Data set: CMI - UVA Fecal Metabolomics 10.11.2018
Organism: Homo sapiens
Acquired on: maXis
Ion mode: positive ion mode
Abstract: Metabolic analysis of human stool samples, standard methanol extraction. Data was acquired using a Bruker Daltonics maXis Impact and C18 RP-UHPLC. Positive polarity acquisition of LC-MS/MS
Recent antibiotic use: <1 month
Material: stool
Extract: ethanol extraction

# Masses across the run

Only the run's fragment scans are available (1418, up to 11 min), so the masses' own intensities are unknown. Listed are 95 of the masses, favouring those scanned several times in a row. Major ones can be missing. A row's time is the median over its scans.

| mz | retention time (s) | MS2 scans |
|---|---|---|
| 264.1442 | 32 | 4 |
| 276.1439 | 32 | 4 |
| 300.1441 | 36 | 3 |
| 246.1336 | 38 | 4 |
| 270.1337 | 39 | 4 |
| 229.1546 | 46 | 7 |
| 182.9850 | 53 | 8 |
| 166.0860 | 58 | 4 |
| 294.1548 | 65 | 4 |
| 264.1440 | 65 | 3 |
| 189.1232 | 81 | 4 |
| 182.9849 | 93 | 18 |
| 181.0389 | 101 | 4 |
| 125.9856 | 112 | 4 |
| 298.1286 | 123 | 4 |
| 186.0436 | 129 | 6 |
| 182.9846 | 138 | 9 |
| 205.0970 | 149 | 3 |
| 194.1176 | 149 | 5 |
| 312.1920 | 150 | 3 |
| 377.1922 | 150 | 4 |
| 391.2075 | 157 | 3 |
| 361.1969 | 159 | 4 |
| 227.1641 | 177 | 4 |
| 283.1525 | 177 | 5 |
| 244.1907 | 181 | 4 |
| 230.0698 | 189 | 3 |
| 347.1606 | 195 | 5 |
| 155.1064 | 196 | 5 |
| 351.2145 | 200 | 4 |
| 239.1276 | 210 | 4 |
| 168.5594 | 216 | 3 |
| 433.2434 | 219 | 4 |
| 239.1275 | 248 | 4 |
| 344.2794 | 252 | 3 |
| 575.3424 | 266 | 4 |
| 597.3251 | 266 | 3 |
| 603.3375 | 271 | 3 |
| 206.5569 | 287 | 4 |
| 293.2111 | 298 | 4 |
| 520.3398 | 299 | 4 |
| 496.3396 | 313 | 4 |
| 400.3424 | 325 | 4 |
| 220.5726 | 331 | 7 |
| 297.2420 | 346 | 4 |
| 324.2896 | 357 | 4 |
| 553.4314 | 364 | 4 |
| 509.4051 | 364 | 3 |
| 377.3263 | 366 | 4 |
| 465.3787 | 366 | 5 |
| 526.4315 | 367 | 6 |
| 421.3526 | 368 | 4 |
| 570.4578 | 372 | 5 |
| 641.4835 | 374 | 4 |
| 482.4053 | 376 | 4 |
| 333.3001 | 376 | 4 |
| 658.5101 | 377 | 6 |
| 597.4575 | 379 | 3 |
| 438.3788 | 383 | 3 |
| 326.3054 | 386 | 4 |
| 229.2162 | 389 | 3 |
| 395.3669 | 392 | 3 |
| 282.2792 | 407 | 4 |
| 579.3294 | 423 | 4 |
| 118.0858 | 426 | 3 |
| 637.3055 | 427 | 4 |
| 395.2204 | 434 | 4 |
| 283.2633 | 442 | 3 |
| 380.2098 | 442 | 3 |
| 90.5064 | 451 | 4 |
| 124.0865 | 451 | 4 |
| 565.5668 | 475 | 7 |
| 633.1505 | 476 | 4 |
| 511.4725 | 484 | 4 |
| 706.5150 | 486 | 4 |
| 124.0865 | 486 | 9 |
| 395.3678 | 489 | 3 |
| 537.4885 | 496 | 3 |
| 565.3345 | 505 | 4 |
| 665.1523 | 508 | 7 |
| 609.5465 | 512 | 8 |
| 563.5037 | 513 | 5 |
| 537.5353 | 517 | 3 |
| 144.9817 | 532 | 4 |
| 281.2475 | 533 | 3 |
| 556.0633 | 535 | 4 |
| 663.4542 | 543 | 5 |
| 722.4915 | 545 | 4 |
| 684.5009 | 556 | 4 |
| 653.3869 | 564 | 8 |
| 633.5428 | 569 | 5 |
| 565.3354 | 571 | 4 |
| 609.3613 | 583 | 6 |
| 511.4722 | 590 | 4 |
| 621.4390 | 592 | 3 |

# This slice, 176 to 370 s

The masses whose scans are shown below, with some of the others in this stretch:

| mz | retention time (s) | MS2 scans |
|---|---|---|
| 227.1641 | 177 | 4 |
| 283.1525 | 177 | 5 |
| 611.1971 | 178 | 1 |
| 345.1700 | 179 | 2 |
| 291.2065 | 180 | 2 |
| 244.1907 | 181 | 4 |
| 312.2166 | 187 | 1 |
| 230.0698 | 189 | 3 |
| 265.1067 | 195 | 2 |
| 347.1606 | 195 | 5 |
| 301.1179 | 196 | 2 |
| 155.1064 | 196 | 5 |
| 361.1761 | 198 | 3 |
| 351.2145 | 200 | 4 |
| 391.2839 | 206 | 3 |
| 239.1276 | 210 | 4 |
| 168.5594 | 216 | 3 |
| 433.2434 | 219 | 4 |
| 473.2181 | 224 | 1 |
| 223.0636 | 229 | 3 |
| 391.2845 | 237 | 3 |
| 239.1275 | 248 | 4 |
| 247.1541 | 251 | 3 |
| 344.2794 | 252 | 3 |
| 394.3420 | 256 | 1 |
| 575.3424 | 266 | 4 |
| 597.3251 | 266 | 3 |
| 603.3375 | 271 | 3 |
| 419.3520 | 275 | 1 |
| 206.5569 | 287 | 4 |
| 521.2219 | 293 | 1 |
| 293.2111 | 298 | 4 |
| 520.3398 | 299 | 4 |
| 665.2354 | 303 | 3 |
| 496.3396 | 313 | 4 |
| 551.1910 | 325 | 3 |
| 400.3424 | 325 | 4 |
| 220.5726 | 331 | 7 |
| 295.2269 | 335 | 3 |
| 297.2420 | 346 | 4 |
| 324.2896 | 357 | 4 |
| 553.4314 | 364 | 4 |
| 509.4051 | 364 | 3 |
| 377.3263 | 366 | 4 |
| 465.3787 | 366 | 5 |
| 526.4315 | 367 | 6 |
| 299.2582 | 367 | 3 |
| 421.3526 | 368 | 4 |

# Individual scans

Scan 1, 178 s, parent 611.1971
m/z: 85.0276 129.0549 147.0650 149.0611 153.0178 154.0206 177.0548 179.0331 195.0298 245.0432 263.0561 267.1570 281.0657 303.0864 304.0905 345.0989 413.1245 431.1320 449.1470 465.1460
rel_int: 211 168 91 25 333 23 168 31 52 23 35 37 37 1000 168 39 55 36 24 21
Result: [M+H]+, C28H34O15, COc1ccc(C2CC(=O)c3c(O)cc(OC4OC(COC5OC(C)C(O)C(O)C5O)C(O)C(O)C4O)cc3O2)cc1O, Hesperidin [level 2] Alternative with the same formula: 7-[(2-O-alpha-L-Rhamnopyranosyl-beta-D-glucopyranosyl)oxy]-4',5-dihydroxy-3'-methoxyflavanone (COc1cc(C2CC(=O)c3c(O)cc(OC4OC(CO)C(O)C(O)C4OC4OC(C)C(O)C(O)C4O)cc3O2)ccc1O).
Peak formulas, by exact mass:
431.1320: C22H23O9+
303.0864: C16H15O6+
281.0657: C13H13O7+
245.0432: C13H9O5+
179.0331: C9H7O4+
177.0548: C10H9O3+
153.0178: C7H5O4+
129.0549: C6H9O3+
85.0276: C4H5O2+

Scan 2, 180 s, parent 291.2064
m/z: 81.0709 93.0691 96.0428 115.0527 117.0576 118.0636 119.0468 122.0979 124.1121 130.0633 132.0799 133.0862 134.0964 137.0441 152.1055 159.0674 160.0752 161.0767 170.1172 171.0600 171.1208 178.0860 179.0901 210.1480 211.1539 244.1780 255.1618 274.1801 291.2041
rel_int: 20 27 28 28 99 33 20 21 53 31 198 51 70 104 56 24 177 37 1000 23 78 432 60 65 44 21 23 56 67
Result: Best ion formula, uncertain: C17H27N2O2+.
Peak formulas, by exact mass:
291.2041: C17H27N2O2+ (precursor)
274.1801: C17H24NO2+ (NH3 lost)
210.1480: C12H20NO2+ (C5H7N lost)
178.0860: C10H12NO2+
170.1172: C9H16NO2+
160.0752: C10H10NO+
134.0964: C9H12N+
132.0799: C9H10N+
124.1121: C8H14N+

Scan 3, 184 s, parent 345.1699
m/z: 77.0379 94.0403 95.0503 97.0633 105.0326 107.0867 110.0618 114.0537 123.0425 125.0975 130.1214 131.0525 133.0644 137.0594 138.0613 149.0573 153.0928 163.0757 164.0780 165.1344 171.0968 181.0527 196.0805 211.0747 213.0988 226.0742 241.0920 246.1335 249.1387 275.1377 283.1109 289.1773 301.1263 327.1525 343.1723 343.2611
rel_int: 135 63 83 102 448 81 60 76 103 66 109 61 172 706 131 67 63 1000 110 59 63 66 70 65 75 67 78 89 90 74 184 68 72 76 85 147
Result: Composition C20H25O5+; not identified further.
Peak formulas, by exact mass:
211.0747: C14H11O2+
163.0757: C10H11O2+
137.0594: C8H9O2+
133.0644: C9H9O+
105.0326: C7H5O+
77.0379: C6H5+

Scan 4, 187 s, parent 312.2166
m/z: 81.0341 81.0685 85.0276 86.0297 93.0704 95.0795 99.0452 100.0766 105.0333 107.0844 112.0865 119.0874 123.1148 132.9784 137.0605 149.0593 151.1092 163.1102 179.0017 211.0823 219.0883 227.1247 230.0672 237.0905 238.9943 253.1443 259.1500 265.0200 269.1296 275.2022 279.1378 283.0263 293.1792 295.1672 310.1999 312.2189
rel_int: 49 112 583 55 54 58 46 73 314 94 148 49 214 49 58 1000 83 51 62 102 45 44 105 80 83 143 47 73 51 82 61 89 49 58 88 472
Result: Composition C17H30NO4+; not identified further.
Peak formulas, by exact mass:
312.2189: C17H30NO4+ (precursor)
163.1102: C11H15O+
149.0593: C9H9O2+
107.0844: C8H11+
105.0333: C7H5O+
93.0704: C7H9+
85.0276: C4H5O2+
81.0341: C5H5O+

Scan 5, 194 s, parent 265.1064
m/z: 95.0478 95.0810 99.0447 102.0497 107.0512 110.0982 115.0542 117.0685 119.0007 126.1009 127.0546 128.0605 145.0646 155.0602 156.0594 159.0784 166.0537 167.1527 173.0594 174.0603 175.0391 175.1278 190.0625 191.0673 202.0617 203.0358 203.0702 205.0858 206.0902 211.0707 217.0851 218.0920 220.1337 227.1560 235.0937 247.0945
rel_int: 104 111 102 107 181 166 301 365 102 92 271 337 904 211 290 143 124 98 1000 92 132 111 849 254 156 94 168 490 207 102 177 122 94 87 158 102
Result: Composition C14H17O5+; not identified further.
Structure candidates, most likely first:
COC(=O)C=CC=Cc1cc(OC)c(O)c(OC)c1 as [M+H]+, p=0.06
COc1cc(C2OCC3C(O)OCC23)cc(OC)c1O as [M+H-H2O]+, p=0.05
something else, p=0.89
Peak formulas, by exact mass:
218.0920: C13H14O3+•
217.0851: C13H13O3+ (CH4O2 lost)
205.0858: C12H13O3+ (C2H4O2 lost)
203.0702: C12H11O3+ (C2H6O2 lost)
202.0617: C12H10O3+•
190.0625: C11H10O3+•
175.0391: C10H7O3+ (C4H10O2 lost)
173.0594: C11H9O2+ (C3H8O3 lost)
145.0646: C10H9O+
127.0546: C10H7+
117.0685: C9H9+
115.0542: C9H7+
99.0447: C5H7O2+

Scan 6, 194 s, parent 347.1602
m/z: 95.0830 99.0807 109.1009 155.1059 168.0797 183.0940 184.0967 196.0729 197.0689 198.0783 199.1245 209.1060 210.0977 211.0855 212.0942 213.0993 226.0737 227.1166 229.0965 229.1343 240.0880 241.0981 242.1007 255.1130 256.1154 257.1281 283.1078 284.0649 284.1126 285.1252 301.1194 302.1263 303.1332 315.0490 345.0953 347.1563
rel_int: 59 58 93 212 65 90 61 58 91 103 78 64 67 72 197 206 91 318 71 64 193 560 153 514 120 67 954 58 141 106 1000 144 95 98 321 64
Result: Ion C18H23N2O5+, likely [M+H]+ of C18H22N2O5; structure open.
Peak formulas, by exact mass:
347.1563: C18H23N2O5+ (precursor)
303.1332: C16H19N2O4+ (C2H4O lost)
302.1263: C16H18N2O4+•
283.1078: C16H15N2O3+
257.1281: C15H17N2O2+ (C3H6O3 lost)
255.1130: C15H15N2O2+ (C3H8O3 lost)
240.0880: C14H12N2O2+•
229.0965: C13H13N2O2+
227.1166: C14H15N2O+
213.0993: C10H15NO4+•
212.0942: C13H12N2O+•
211.0855: C13H11N2O+
209.1060: C14H13N2+
198.0783: C12H10N2O+•
184.0967: C9H14NO3+
168.0797: C12H10N+
155.1059: C9H15O2+
109.1009: C8H13+
99.0807: C6H11O+

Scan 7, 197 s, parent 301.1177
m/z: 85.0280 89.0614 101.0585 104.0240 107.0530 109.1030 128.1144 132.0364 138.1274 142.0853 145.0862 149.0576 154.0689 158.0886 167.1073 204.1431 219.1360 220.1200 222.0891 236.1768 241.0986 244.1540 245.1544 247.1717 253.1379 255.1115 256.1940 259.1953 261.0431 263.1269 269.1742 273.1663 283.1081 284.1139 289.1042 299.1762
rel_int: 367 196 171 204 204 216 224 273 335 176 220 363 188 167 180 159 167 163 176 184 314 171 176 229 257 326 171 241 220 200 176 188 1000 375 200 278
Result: Composition C16H17N2O4+; not identified further. Much of the strong signal is not assigned to this ion.

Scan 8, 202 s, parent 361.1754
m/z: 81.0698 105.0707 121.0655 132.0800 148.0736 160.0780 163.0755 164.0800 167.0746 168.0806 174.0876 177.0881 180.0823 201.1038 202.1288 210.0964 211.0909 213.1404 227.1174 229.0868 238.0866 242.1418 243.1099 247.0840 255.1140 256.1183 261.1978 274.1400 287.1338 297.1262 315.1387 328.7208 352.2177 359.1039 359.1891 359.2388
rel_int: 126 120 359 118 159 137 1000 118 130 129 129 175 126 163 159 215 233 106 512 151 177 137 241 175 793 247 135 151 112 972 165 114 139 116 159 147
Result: Best ion formula, uncertain: C19H25N2O5+.

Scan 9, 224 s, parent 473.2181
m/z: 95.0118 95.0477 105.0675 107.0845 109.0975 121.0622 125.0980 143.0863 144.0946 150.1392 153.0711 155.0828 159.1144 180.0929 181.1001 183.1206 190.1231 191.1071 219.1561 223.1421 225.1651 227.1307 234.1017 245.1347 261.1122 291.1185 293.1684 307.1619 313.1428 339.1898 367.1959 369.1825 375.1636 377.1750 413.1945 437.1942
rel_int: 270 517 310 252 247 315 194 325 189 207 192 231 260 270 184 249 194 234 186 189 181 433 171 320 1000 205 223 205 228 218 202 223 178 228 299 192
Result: Neutral losses: C2H4O2 to 413.1945. Small ions: 107.0845 C8H11+, 95.0118 C5H3O2+.

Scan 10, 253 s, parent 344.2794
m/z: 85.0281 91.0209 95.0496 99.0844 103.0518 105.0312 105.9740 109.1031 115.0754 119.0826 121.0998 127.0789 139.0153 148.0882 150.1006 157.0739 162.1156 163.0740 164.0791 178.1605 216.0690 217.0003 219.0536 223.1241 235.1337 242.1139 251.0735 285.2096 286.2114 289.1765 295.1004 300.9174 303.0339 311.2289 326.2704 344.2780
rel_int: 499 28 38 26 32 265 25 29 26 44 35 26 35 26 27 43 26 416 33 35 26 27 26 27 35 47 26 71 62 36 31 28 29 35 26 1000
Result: Composition C19H38NO4+; not identified further.
Peak formulas, by exact mass:
344.2780: C19H38NO4+ (precursor)
163.0740: C10H11O2+
115.0754: C6H11O2+
95.0496: C6H7O+
85.0281: C4H5O2+

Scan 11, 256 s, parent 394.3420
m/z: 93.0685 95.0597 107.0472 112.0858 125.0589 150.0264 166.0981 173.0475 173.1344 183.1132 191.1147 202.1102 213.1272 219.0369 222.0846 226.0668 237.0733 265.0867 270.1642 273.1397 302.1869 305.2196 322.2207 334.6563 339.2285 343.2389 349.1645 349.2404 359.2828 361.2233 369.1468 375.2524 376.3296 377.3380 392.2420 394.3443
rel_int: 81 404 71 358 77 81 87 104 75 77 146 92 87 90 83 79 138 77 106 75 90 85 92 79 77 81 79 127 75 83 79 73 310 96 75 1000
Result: Neutral losses: H2O to 376.3296. Small ions: 95.0597 C5H7N2+.

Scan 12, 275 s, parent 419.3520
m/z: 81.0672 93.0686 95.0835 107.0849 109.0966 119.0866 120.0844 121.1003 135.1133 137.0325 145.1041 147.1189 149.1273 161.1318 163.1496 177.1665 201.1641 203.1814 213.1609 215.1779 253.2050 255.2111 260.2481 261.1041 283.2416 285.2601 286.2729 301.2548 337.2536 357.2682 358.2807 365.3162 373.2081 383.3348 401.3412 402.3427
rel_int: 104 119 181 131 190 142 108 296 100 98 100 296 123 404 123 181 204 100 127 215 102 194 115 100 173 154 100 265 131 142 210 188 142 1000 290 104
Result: Composition C27H47O3+; not identified further.

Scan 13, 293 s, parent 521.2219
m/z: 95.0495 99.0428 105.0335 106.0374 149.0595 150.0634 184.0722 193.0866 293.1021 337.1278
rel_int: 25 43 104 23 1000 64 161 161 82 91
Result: Best ion formula, uncertain: C26H34NO10+. What was isolated is the M+1 isotope of that ion.

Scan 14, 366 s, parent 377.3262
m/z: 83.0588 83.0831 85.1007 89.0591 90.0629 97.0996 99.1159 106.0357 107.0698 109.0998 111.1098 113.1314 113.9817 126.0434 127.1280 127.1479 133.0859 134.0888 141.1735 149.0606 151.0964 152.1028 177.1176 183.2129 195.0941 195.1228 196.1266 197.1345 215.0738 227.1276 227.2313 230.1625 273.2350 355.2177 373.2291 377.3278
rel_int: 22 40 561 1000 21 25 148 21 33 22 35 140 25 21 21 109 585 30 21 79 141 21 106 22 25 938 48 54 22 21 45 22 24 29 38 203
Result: Ion C21H45O5+, likely [M+H]+ of C21H44O5; structure open.
Structure candidates for C21H44O5 [M+H]+, most likely first:
2-[2-[2-(2-tridecoxyethoxy)ethoxy]ethoxy]ethanol, CCCCCCCCCCCCCOCCOCCOCCOCCO, p=0.43
2-[2-[2-[2-(11-methyldodecoxy)ethoxy]ethoxy]ethoxy]ethanol, CC(C)CCCCCCCCCCOCCOCCOCCOCCO, p=0.05
something else, p=0.52
Peak formulas, by exact mass:
377.3278: C21H45O5+ (precursor)
195.1228: C8H19O5+
151.0964: C6H15O4+
127.1479: C9H19+
113.1314: C8H17+
99.1159: C7H15+
85.1007: C6H13+

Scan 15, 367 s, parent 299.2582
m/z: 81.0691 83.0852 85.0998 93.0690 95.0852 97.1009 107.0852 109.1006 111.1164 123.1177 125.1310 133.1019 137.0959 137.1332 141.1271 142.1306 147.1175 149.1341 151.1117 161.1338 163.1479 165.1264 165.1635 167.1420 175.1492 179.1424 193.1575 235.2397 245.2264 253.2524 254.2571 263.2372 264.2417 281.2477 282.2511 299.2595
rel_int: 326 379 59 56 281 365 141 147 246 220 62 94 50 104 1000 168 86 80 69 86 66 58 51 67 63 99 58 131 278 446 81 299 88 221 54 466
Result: Composition C18H35O3+; not identified further.
Peak formulas, by exact mass:
299.2595: C18H35O3+ (precursor)
281.2477: C18H33O2+ (H2O lost)
263.2372: C18H31O+ (2 H2O lost)
253.2524: C17H33O+ (CH2O2 lost)
245.2264: C18H29+ (3 H2O lost)
167.1420: C11H19O+
165.1635: C12H21+
163.1479: C12H19+
151.1117: C10H15O+
141.1271: C9H17O+
137.0959: C9H13O+
111.1164: C8H15+
109.1006: C8H13+
107.0852: C8H11+
97.1009: C7H13+
95.0852: C7H11+
93.0690: C7H9+
83.0852: C6H11+
81.0691: C6H9+

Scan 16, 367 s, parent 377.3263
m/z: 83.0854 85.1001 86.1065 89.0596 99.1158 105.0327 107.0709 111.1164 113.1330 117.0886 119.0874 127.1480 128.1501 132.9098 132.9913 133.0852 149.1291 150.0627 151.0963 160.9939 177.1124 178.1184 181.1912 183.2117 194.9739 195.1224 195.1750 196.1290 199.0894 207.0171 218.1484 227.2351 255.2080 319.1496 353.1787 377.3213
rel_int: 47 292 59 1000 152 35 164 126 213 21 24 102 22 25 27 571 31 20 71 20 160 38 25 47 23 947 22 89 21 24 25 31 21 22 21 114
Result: Ion C21H45O5+, likely [M+H]+ of C21H44O5; structure open.
Structure candidates for C21H44O5 [M+H]+, most likely first:
2-[2-[2-(2-tridecoxyethoxy)ethoxy]ethoxy]ethanol, CCCCCCCCCCCCCOCCOCCOCCOCCO, p=0.43
2-[2-[2-[2-(11-methyldodecoxy)ethoxy]ethoxy]ethoxy]ethanol, CC(C)CCCCCCCCCCOCCOCCOCCOCCO, p=0.05
something else, p=0.52
Peak formulas, by exact mass:
377.3213: C21H45O5+ (precursor)
195.1224: C8H19O5+
151.0963: C6H15O4+
127.1480: C9H19+
113.1330: C8H17+
111.1164: C8H15+
107.0709: C4H11O3+
99.1158: C7H15+
85.1001: C6H13+
83.0854: C6H11+

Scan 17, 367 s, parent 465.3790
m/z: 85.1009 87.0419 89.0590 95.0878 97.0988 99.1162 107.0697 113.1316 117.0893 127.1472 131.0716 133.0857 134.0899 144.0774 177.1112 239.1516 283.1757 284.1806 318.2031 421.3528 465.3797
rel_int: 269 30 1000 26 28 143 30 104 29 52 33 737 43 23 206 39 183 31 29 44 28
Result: Ion C25H53O7+, likely [M+H]+ of C25H52O7; structure open.
Peak formulas, by exact mass:
465.3797: C25H53O7+ (precursor)
421.3528: C23H49O6+ (C2H4O lost)
127.1472: C9H19+
113.1316: C8H17+
99.1162: C7H15+
85.1009: C6H13+

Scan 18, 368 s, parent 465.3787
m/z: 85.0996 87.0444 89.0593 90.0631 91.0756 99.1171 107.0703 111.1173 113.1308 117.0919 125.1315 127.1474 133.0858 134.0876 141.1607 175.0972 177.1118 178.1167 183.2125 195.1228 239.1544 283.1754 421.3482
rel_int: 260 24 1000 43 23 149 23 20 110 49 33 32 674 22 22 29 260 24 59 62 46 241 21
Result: Ion C25H53O7+, likely [M+H]+ of C25H52O7; structure open.
Peak formulas, by exact mass:
283.1754: C12H27O7+
195.1228: C8H19O5+
99.1171: C7H15+

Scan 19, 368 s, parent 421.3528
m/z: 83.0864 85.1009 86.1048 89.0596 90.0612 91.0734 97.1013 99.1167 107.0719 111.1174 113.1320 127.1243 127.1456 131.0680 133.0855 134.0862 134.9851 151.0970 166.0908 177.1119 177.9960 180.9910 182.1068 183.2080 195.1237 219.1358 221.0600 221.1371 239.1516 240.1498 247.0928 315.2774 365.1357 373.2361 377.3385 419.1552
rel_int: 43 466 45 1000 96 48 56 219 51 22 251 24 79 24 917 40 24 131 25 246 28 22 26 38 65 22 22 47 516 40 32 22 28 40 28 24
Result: Ion C23H49O6+, likely [M+H]+ of C23H48O6; structure open.
Structure candidates for C23H48O6 [M+H]+, most likely first:
2-[2-[2-[2-(2-tridecoxyethoxy)ethoxy]ethoxy]ethoxy]ethanol, CCCCCCCCCCCCCOCCOCCOCCOCCOCCO, p=0.46
CC(C)CC(C)CC(C)CC(C)COCCOCCOCCOCCOCCO, p=0.04
CC(C)CC(C)CCCC(C)CCOCCOCCOCCOCCOCCO, p=0.03
something else, p=0.47
Peak formulas, by exact mass:
151.0970: C6H15O4+
113.1320: C8H17+
99.1167: C7H15+
97.1013: C7H13+
85.1009: C6H13+

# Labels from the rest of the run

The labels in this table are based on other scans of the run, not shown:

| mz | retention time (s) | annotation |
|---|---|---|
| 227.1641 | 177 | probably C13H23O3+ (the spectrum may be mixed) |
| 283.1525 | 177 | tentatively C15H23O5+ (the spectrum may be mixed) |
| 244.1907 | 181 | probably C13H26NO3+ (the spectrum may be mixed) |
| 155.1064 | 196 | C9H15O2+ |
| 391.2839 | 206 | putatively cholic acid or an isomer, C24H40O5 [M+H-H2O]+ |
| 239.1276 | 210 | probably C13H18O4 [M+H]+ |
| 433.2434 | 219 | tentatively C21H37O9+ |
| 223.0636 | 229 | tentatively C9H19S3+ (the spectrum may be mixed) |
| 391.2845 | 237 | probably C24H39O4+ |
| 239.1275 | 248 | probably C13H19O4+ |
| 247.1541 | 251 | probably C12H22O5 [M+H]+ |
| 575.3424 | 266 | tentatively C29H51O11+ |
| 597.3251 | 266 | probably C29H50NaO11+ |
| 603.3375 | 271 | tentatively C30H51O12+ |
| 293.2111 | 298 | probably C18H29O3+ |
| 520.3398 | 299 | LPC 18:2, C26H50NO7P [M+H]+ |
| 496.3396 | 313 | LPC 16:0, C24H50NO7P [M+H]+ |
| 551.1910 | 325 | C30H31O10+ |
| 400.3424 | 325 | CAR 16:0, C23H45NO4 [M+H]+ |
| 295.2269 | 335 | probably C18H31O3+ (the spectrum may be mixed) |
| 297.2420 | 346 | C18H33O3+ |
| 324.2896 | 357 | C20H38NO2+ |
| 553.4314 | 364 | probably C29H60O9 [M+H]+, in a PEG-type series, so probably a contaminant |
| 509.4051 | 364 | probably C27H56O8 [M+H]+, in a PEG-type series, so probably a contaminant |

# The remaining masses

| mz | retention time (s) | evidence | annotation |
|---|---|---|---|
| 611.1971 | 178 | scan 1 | putatively Hesperidin or an isomer, C28H34O15 [M+H]+ |
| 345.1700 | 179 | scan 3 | C20H25O5+ |
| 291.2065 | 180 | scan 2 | tentatively C17H27N2O2+ |
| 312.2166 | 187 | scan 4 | C17H30NO4+ |
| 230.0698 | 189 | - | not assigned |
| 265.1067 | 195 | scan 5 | C14H17O5+ |
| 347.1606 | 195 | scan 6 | probably C18H22N2O5 [M+H]+ |
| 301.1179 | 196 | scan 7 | probably C16H17N2O4+ (the spectrum may be mixed) |
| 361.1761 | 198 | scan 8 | tentatively C19H25N2O5+ |
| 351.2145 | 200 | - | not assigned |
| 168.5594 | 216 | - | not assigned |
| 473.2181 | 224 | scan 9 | not assigned |
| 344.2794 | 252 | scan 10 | C19H38NO4+ |
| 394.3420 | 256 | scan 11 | not assigned |
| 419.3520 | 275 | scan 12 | probably C27H47O3+ |
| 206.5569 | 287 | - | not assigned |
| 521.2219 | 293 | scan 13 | perhaps an isotope peak of C26H34NO10+ |
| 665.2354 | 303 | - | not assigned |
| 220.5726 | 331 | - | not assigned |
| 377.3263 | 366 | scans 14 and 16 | probably C21H44O5 [M+H]+, in a PEG-type series, so probably a contaminant |
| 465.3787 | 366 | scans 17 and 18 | probably C25H52O7 [M+H]+, in a PEG-type series, so probably a contaminant |
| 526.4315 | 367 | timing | probably [M+NH4]+ of the molecule that gives 509.4051 (C27H56O8), in a PEG-type series, so probably a contaminant |
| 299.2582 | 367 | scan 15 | C18H35O3+ |
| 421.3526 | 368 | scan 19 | probably C23H48O6 [M+H]+, in a PEG-type series, so probably a contaminant |

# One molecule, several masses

- At 364 s, 2 masses probably come from one molecule, C27H56O8, in a PEG-type series, so probably a contaminant: 509.4051 [M+H]+ and 526.4315 [M+NH4]+.